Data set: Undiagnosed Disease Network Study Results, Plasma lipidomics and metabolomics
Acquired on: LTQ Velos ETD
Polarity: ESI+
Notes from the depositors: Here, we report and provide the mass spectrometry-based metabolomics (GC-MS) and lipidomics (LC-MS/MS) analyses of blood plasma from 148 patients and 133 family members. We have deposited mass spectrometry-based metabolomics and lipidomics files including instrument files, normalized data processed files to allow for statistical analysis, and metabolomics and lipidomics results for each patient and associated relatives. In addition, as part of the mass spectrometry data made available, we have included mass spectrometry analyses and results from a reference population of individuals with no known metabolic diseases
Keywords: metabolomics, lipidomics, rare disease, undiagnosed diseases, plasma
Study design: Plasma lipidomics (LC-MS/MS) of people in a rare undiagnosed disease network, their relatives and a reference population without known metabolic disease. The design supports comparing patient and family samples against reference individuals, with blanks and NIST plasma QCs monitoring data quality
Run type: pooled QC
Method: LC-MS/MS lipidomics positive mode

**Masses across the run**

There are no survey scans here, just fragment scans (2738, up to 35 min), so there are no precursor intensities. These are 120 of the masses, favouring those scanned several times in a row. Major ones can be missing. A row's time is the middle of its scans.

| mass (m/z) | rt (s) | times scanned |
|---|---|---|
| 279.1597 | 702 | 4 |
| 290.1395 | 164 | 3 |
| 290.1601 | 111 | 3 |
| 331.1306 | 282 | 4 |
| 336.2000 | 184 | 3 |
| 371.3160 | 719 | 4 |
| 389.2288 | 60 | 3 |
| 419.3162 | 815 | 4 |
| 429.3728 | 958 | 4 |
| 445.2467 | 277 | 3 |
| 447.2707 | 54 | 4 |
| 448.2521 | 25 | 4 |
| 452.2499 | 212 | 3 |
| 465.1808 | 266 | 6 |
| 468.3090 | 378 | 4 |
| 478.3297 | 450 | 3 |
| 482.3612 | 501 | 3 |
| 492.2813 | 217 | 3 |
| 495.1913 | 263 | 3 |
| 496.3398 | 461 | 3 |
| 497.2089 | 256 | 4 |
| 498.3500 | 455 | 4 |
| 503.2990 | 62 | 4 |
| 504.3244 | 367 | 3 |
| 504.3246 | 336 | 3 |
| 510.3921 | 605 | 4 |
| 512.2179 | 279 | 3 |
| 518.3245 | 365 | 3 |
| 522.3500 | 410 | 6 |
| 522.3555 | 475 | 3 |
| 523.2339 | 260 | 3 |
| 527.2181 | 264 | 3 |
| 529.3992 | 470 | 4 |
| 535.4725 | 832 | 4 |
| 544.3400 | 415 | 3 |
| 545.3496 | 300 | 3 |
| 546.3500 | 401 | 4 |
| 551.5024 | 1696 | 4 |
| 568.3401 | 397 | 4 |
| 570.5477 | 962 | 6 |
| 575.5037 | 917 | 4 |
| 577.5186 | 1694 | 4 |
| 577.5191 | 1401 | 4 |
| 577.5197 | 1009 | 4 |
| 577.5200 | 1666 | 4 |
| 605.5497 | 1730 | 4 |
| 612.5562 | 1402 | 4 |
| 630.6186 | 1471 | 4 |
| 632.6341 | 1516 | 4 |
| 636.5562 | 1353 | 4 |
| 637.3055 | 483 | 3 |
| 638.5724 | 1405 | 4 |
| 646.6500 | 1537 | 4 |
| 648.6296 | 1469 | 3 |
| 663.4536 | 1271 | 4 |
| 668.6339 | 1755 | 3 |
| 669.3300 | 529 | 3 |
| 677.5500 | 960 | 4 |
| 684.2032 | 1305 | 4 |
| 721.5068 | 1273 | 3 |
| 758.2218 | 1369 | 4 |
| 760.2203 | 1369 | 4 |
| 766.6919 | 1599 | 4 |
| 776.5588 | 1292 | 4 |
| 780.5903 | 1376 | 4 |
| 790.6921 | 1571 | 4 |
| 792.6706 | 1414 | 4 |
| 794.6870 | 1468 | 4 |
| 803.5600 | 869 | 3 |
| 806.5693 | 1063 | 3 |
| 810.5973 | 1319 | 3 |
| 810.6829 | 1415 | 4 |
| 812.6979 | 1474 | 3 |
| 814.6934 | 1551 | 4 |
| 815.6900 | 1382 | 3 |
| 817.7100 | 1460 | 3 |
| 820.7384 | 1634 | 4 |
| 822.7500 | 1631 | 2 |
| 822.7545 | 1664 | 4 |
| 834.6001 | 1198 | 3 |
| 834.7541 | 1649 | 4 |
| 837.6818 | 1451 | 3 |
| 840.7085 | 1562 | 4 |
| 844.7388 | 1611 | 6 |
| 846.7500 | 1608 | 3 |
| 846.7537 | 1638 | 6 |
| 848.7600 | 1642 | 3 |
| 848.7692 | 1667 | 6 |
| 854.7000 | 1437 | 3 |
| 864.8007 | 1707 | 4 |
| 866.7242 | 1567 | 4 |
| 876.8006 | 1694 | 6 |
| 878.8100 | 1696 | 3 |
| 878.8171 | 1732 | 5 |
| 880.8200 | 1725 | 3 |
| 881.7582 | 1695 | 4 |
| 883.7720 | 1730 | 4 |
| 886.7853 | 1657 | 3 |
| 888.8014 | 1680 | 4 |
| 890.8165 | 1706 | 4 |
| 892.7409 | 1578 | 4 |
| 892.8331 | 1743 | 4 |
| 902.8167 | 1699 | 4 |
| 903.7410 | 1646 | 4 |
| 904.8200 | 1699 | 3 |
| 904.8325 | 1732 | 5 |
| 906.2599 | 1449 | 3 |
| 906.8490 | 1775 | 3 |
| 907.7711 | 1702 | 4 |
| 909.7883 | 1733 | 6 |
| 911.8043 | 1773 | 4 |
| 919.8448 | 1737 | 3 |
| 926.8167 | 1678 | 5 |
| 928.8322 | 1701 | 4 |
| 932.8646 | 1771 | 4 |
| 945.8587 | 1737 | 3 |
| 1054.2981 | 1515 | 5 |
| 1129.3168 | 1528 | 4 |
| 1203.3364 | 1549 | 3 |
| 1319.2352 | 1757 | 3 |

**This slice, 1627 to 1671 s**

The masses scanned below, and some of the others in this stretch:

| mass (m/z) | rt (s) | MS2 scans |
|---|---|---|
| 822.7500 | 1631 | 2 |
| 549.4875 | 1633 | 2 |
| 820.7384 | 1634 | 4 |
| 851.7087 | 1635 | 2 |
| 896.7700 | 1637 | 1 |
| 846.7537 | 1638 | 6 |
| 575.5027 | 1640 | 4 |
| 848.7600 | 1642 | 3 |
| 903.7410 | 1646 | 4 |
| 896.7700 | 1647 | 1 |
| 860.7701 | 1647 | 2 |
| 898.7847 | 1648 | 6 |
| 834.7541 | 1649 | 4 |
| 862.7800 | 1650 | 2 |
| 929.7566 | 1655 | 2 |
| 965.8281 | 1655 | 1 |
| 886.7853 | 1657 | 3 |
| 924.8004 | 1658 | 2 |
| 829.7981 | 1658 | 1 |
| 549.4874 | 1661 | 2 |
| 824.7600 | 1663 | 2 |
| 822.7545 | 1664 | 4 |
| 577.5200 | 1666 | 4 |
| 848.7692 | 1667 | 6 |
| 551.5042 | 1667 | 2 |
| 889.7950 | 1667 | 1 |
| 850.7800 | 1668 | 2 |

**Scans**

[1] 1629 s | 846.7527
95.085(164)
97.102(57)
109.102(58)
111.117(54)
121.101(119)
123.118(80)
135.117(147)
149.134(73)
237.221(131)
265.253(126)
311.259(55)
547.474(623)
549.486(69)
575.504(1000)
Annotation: triacylglycerol; TG 50:3; C53H96O6; [M+NH4]+.
Fragment ions:
- m/z 575.504 C37H67O4+
- m/z 549.486 C35H65O4+
- m/z 547.474 C35H63O4+
- m/z 311.259 C19H35O3+
- m/z 265.253 C18H33O+
- m/z 237.221 C16H29O+
- m/z 135.117 C10H15+
- m/z 121.101 C9H13+
- m/z 111.117 C8H15+
- m/z 109.102 C8H13+
- m/z 97.102 C7H13+
- m/z 95.085 C7H11+

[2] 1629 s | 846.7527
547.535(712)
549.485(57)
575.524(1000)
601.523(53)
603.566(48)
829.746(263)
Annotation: Ion formula C53H100NO6+; adduct and structure open. Estimated probability 0.92. Class: Glycerolipids. This scan alone may not settle the call.
Fragment ions:
- m/z 575.524 C34H71O6+

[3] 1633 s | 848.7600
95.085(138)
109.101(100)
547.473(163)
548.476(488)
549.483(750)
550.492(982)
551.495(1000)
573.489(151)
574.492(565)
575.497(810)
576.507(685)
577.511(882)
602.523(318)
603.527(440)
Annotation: Ion formula C53H100NO6+; adduct and structure open. What was isolated is the M+2 isotope of that ion.

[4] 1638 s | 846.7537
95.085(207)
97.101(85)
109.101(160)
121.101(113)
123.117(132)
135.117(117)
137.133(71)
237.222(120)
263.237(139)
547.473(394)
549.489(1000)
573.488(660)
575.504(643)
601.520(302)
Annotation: Level 3: TG 50:3 | C53H96O6 | [M+NH4]+.
Fragment ions:
- m/z 601.520 C39H69O4+
- m/z 575.504 C37H67O4+
- m/z 573.488 C37H65O4+
- m/z 549.489 C35H65O4+
- m/z 547.473 C35H63O4+
- m/z 263.237 C18H31O+
- m/z 237.222 C16H29O+
- m/z 137.133 C10H17+
- m/z 135.117 C10H15+
- m/z 123.117 C9H15+
- m/z 121.101 C9H13+
- m/z 109.101 C8H13+
- m/z 97.101 C7H13+
- m/z 95.085 C7H11+

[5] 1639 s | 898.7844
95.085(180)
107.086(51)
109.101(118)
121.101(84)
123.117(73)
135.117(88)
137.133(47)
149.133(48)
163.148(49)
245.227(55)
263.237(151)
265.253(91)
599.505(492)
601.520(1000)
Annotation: triacylglycerol; TG 54:5; C57H100O6; [M+NH4]+.
Fragment ions:
- m/z 601.520 C39H69O4+
- m/z 599.505 C39H67O4+
- m/z 265.253 C18H33O+
- m/z 263.237 C18H31O+
- m/z 245.227 C18H29+
- m/z 163.148 C12H19+
- m/z 149.133 C11H17+
- m/z 137.133 C10H17+
- m/z 135.117 C10H15+
- m/z 123.117 C9H15+
- m/z 121.101 C9H13+
- m/z 109.101 C8H13+
- m/z 107.086 C8H11+
- m/z 95.085 C7H11+

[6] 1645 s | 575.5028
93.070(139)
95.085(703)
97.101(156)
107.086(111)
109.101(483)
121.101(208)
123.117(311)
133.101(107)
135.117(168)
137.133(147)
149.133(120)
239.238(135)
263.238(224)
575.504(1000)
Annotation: Ion formula C37H67O4+; adduct and structure open. Estimated probability 0.99. Class: Glycerolipids.
Fragment ions:
- m/z 575.504 C37H67O4+ (precursor)
- m/z 263.238 C18H31O+
- m/z 239.238 C16H31O+
- m/z 149.133 C11H17+
- m/z 137.133 C10H17+
- m/z 135.117 C10H15+
- m/z 133.101 C10H13+
- m/z 123.117 C9H15+
- m/z 121.101 C9H13+
- m/z 109.101 C8H13+
- m/z 107.086 C8H11+
- m/z 97.101 C7H13+
- m/z 95.085 C7H11+
- m/z 93.070 C7H9+

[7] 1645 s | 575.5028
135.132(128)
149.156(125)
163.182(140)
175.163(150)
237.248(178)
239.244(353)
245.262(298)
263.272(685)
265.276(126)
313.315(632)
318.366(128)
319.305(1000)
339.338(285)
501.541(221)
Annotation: Best ion formula, uncertain: C37H67O4+. Much of the strong signal is not assigned to this ion.

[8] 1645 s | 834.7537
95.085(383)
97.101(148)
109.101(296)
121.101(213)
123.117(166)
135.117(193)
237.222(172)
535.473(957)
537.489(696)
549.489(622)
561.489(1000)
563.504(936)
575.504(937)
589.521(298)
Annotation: [M+NH4]+ of TG 49:2, C52H96O6 (rule-based lipid annotation).
Fragment ions:
- m/z 589.521 C38H69O4+
- m/z 575.504 C37H67O4+
- m/z 563.504 C36H67O4+
- m/z 561.489 C36H65O4+
- m/z 549.489 C35H65O4+
- m/z 537.489 C34H65O4+
- m/z 535.473 C34H63O4+
- m/z 237.222 C16H29O+
- m/z 135.117 C10H15+
- m/z 123.117 C9H15+
- m/z 121.101 C9H13+
- m/z 109.101 C8H13+
- m/z 97.101 C7H13+
- m/z 95.085 C7H11+

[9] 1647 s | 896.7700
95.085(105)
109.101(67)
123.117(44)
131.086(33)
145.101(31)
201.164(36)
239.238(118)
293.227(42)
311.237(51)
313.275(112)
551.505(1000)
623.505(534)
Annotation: triacylglycerol; TG 54:6; C57H98O6; [M+NH4]+.
Fragment ions:
- m/z 623.505 C41H67O4+
- m/z 551.505 C35H67O4+
- m/z 313.275 C19H37O3+
- m/z 311.237 C22H31O+
- m/z 293.227 C22H29+
- m/z 239.238 C16H31O+
- m/z 123.117 C9H15+
- m/z 109.101 C8H13+
- m/z 95.085 C7H11+

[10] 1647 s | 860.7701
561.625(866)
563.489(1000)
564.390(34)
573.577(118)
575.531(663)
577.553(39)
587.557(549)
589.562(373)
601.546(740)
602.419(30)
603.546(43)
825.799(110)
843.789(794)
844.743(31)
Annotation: Best ion formula, uncertain: C54H102NO6+.

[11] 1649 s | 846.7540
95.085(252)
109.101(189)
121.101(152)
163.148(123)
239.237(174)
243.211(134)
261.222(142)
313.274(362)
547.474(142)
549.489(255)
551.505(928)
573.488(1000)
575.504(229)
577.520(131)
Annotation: triacylglycerol; TG 50:3; C53H96O6; [M+NH4]+.
Fragment ions:
- m/z 577.520 C37H69O4+
- m/z 575.504 C37H67O4+
- m/z 573.488 C37H65O4+
- m/z 551.505 C35H67O4+
- m/z 549.489 C35H65O4+
- m/z 547.474 C35H63O4+
- m/z 313.274 C19H37O3+
- m/z 261.222 C18H29O+
- m/z 243.211 C18H27+
- m/z 239.237 C16H31O+
- m/z 163.148 C12H19+
- m/z 121.101 C9H13+
- m/z 109.101 C8H13+
- m/z 95.085 C7H11+

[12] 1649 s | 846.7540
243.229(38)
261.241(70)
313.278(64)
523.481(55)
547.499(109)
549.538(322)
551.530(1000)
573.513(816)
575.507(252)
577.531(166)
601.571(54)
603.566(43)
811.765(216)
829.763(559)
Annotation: Best ion formula, uncertain: C53H100NO6+. This scan alone may not settle the call. Estimated probability 0.74.
Fragment ions:
- m/z 573.513 C37H67NO3+•
- m/z 547.499 C35H65NO3+•
- m/z 261.241 C15H33O3+

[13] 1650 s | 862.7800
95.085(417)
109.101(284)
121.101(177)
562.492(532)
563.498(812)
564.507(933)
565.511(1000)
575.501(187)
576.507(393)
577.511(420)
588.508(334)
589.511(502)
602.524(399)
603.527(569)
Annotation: Best ion formula, uncertain: C54H102NO6+. What was isolated is the M+2 isotope of that ion.

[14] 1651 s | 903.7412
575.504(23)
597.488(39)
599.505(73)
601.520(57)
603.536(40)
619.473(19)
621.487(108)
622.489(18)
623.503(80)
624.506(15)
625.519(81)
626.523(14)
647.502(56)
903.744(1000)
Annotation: This mass peaks at the same time as that of scan 5, and together they fit one molecule, C57H100O6, as [M+NH4]+ there and [M+Na]+ here. So this ion is probably C57H100NaO6+.
Fragment ions:
- m/z 903.744 C57H100NaO6+ (precursor)
- m/z 647.502 C41H68NaO4+
- m/z 619.473 C39H64NaO4+

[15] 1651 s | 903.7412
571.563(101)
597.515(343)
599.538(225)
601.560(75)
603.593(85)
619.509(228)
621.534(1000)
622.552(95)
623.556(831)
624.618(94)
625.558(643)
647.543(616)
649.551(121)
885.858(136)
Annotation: This mass peaks at the same time as that of scan 5, and the two masses fit one molecule, C57H100O6, as [M+NH4]+ there and [M+Na]+ here. That would make the ion C57H100NaO6+.
Fragment ions:
- m/z 647.543 C44H71O3+
- m/z 625.558 C42H73O3+

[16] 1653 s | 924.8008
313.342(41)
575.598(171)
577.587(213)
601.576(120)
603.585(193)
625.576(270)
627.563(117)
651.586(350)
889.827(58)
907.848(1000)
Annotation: Ion formula C59H106NO6+; adduct and structure open. This scan alone may not settle the call.

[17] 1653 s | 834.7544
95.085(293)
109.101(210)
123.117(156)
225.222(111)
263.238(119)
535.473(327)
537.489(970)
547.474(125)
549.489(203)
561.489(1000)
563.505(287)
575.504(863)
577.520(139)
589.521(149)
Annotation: [M+NH4]+ of TG 49:2, C52H96O6 (rule-based lipid annotation). Only the total of carbons and double bonds is known.
Fragment ions:
- m/z 589.521 C38H69O4+
- m/z 577.520 C37H69O4+
- m/z 575.504 C37H67O4+
- m/z 563.505 C36H67O4+
- m/z 561.489 C36H65O4+
- m/z 549.489 C35H65O4+
- m/z 547.474 C35H63O4+
- m/z 537.489 C34H65O4+
- m/z 535.473 C34H63O4+
- m/z 263.238 C18H31O+
- m/z 225.222 C15H29O+
- m/z 123.117 C9H15+
- m/z 109.101 C8H13+
- m/z 95.085 C7H11+

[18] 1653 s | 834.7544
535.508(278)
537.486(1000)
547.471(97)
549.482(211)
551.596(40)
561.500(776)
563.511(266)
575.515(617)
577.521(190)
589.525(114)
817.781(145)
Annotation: Ion formula C52H100NO6+; adduct and structure open. Estimated probability 0.98. Class: Glycerolipids.
Fragment ions:
- m/z 547.471 C35H63O4+
- m/z 537.486 C34H65O4+
- m/z 535.508 C35H67O3+

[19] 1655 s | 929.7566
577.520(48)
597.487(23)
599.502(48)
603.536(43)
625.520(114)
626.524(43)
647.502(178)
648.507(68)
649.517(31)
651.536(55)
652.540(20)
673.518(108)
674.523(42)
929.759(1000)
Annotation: Ion C59H102NaO6+, likely [M+Na]+ of C59H102O6; structure open. Estimated probability 0.96. Class: Glycerolipids.
Fragment ions:
- m/z 929.759 C59H102NaO6+ (precursor)
- m/z 673.518 C43H70NaO4+
- m/z 577.520 C37H69O4+

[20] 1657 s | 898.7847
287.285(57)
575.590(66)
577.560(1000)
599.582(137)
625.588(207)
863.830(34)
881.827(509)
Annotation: Best ion formula, uncertain: C57H104NO6+. Estimated probability 0.52.
Fragment ions:
- m/z 577.560 C41H71N+•

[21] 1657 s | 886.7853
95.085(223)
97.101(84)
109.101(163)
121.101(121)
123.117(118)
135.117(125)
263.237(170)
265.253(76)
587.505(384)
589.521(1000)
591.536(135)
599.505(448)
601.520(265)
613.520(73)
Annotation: [M+NH4]+ of TG 53:4, C56H100O6 (rule-based lipid annotation).
Fragment ions:
- m/z 613.520 C40H69O4+
- m/z 601.520 C39H69O4+
- m/z 599.505 C39H67O4+
- m/z 591.536 C38H71O4+
- m/z 589.521 C38H69O4+
- m/z 587.505 C38H67O4+
- m/z 265.253 C18H33O+
- m/z 263.237 C18H31O+
- m/z 135.117 C10H15+
- m/z 123.117 C9H15+
- m/z 121.101 C9H13+
- m/z 109.101 C8H13+
- m/z 97.101 C7H13+
- m/z 95.085 C7H11+

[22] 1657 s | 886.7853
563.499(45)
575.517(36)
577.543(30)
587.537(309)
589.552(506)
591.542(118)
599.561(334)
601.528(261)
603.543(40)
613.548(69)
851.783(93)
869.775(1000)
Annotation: Ion formula C56H104NO6+; adduct and structure open.

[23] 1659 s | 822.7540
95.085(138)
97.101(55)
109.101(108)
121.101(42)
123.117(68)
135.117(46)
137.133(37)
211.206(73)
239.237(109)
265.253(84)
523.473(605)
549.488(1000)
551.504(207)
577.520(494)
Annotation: Level 3: TG 48:1 | C51H96O6 | [M+NH4]+. Only the total of carbons and double bonds is known.
Fragment ions:
- m/z 577.520 C37H69O4+
- m/z 551.504 C35H67O4+
- m/z 549.488 C35H65O4+
- m/z 523.473 C33H63O4+
- m/z 265.253 C18H33O+
- m/z 239.237 C16H31O+
- m/z 211.206 C14H27O+
- m/z 135.117 C10H15+
- m/z 123.117 C9H15+
- m/z 121.101 C9H13+
- m/z 109.101 C8H13+
- m/z 97.101 C7H13+
- m/z 95.085 C7H11+

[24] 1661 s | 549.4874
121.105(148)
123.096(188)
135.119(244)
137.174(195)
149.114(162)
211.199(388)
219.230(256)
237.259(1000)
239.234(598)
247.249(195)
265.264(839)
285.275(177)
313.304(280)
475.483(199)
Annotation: Best ion formula, uncertain: C35H65O4+.

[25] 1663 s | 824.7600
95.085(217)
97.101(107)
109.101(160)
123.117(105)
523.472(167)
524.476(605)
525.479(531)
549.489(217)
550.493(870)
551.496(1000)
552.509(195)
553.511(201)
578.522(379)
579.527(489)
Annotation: Best ion formula, uncertain: C51H100NO6+. What was isolated is the M+2 isotope of that ion.

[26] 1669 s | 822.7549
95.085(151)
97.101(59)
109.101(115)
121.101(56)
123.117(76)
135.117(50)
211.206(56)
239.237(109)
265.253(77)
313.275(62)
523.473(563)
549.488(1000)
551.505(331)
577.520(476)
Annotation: Level 3: TG 48:1 | C51H96O6 | [M+NH4]+.
Fragment ions:
- m/z 577.520 C37H69O4+
- m/z 551.505 C35H67O4+
- m/z 549.488 C35H65O4+
- m/z 523.473 C33H63O4+
- m/z 313.275 C19H37O3+
- m/z 265.253 C18H33O+
- m/z 239.237 C16H31O+
- m/z 211.206 C14H27O+
- m/z 135.117 C10H15+
- m/z 123.117 C9H15+
- m/z 121.101 C9H13+
- m/z 109.101 C8H13+
- m/z 97.101 C7H13+
- m/z 95.085 C7H11+

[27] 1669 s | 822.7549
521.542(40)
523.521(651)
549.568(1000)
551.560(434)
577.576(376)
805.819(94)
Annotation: Ion formula C51H100NO6+; adduct and structure open. This scan alone may not settle the call.

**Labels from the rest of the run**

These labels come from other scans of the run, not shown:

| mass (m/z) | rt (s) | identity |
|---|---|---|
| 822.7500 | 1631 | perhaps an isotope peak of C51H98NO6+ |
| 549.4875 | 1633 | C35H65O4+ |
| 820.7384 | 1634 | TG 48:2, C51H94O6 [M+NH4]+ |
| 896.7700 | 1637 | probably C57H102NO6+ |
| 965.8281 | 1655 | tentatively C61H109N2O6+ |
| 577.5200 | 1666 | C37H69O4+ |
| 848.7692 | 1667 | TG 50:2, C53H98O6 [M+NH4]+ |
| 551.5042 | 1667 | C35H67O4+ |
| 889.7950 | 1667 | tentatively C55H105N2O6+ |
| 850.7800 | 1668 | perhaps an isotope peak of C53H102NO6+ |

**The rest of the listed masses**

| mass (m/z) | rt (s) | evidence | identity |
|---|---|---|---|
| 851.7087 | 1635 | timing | probably [M+Na]+ of the molecule that gives 846.7537 (TG 50:3) |
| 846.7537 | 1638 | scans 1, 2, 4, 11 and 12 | TG 50:3, C53H96O6 [M+NH4]+ |
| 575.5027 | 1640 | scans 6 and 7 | C37H67O4+ |
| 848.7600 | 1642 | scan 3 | perhaps an isotope peak of C53H100NO6+ |
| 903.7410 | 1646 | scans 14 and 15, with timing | probably [M+Na]+ of the molecule that gives 898.7847 (TG 54:5) |
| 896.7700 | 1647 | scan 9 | TG 54:6, C57H98O6 [M+NH4]+ |
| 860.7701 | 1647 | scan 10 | tentatively C54H102NO6+ |
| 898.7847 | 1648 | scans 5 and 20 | TG 54:5, C57H100O6 [M+NH4]+ |
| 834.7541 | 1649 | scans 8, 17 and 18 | TG 49:2, C52H96O6 [M+NH4]+ |
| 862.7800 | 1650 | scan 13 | perhaps an isotope peak of C54H102NO6+ |
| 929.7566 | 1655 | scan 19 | probably C59H102O6 [M+Na]+ |
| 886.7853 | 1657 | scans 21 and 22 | TG 53:4, C56H100O6 [M+NH4]+ |
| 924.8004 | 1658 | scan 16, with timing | probably [M+NH4]+ of the molecule that gives 929.7566 (C59H102O6) |
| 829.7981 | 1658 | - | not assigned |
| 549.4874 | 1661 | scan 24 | tentatively C35H65O4+ |
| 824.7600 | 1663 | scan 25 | perhaps an isotope peak of C51H100NO6+ |
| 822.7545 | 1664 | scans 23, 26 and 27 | TG 48:1, C51H96O6 [M+NH4]+ |

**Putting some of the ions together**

- At 1638 s, 2 masses probably come from one molecule, TG 50:3 (C53H96O6): 846.7537 [M+NH4]+ and 851.7087 [M+Na]+.
- At 1648 s, 2 masses probably come from one molecule, TG 54:5 (C57H100O6): 898.7847 [M+NH4]+ and 903.7410 [M+Na]+.
- At 1655 s, 2 masses probably come from one molecule, C59H102O6: 929.7566 [M+Na]+ and 924.8004 [M+NH4]+.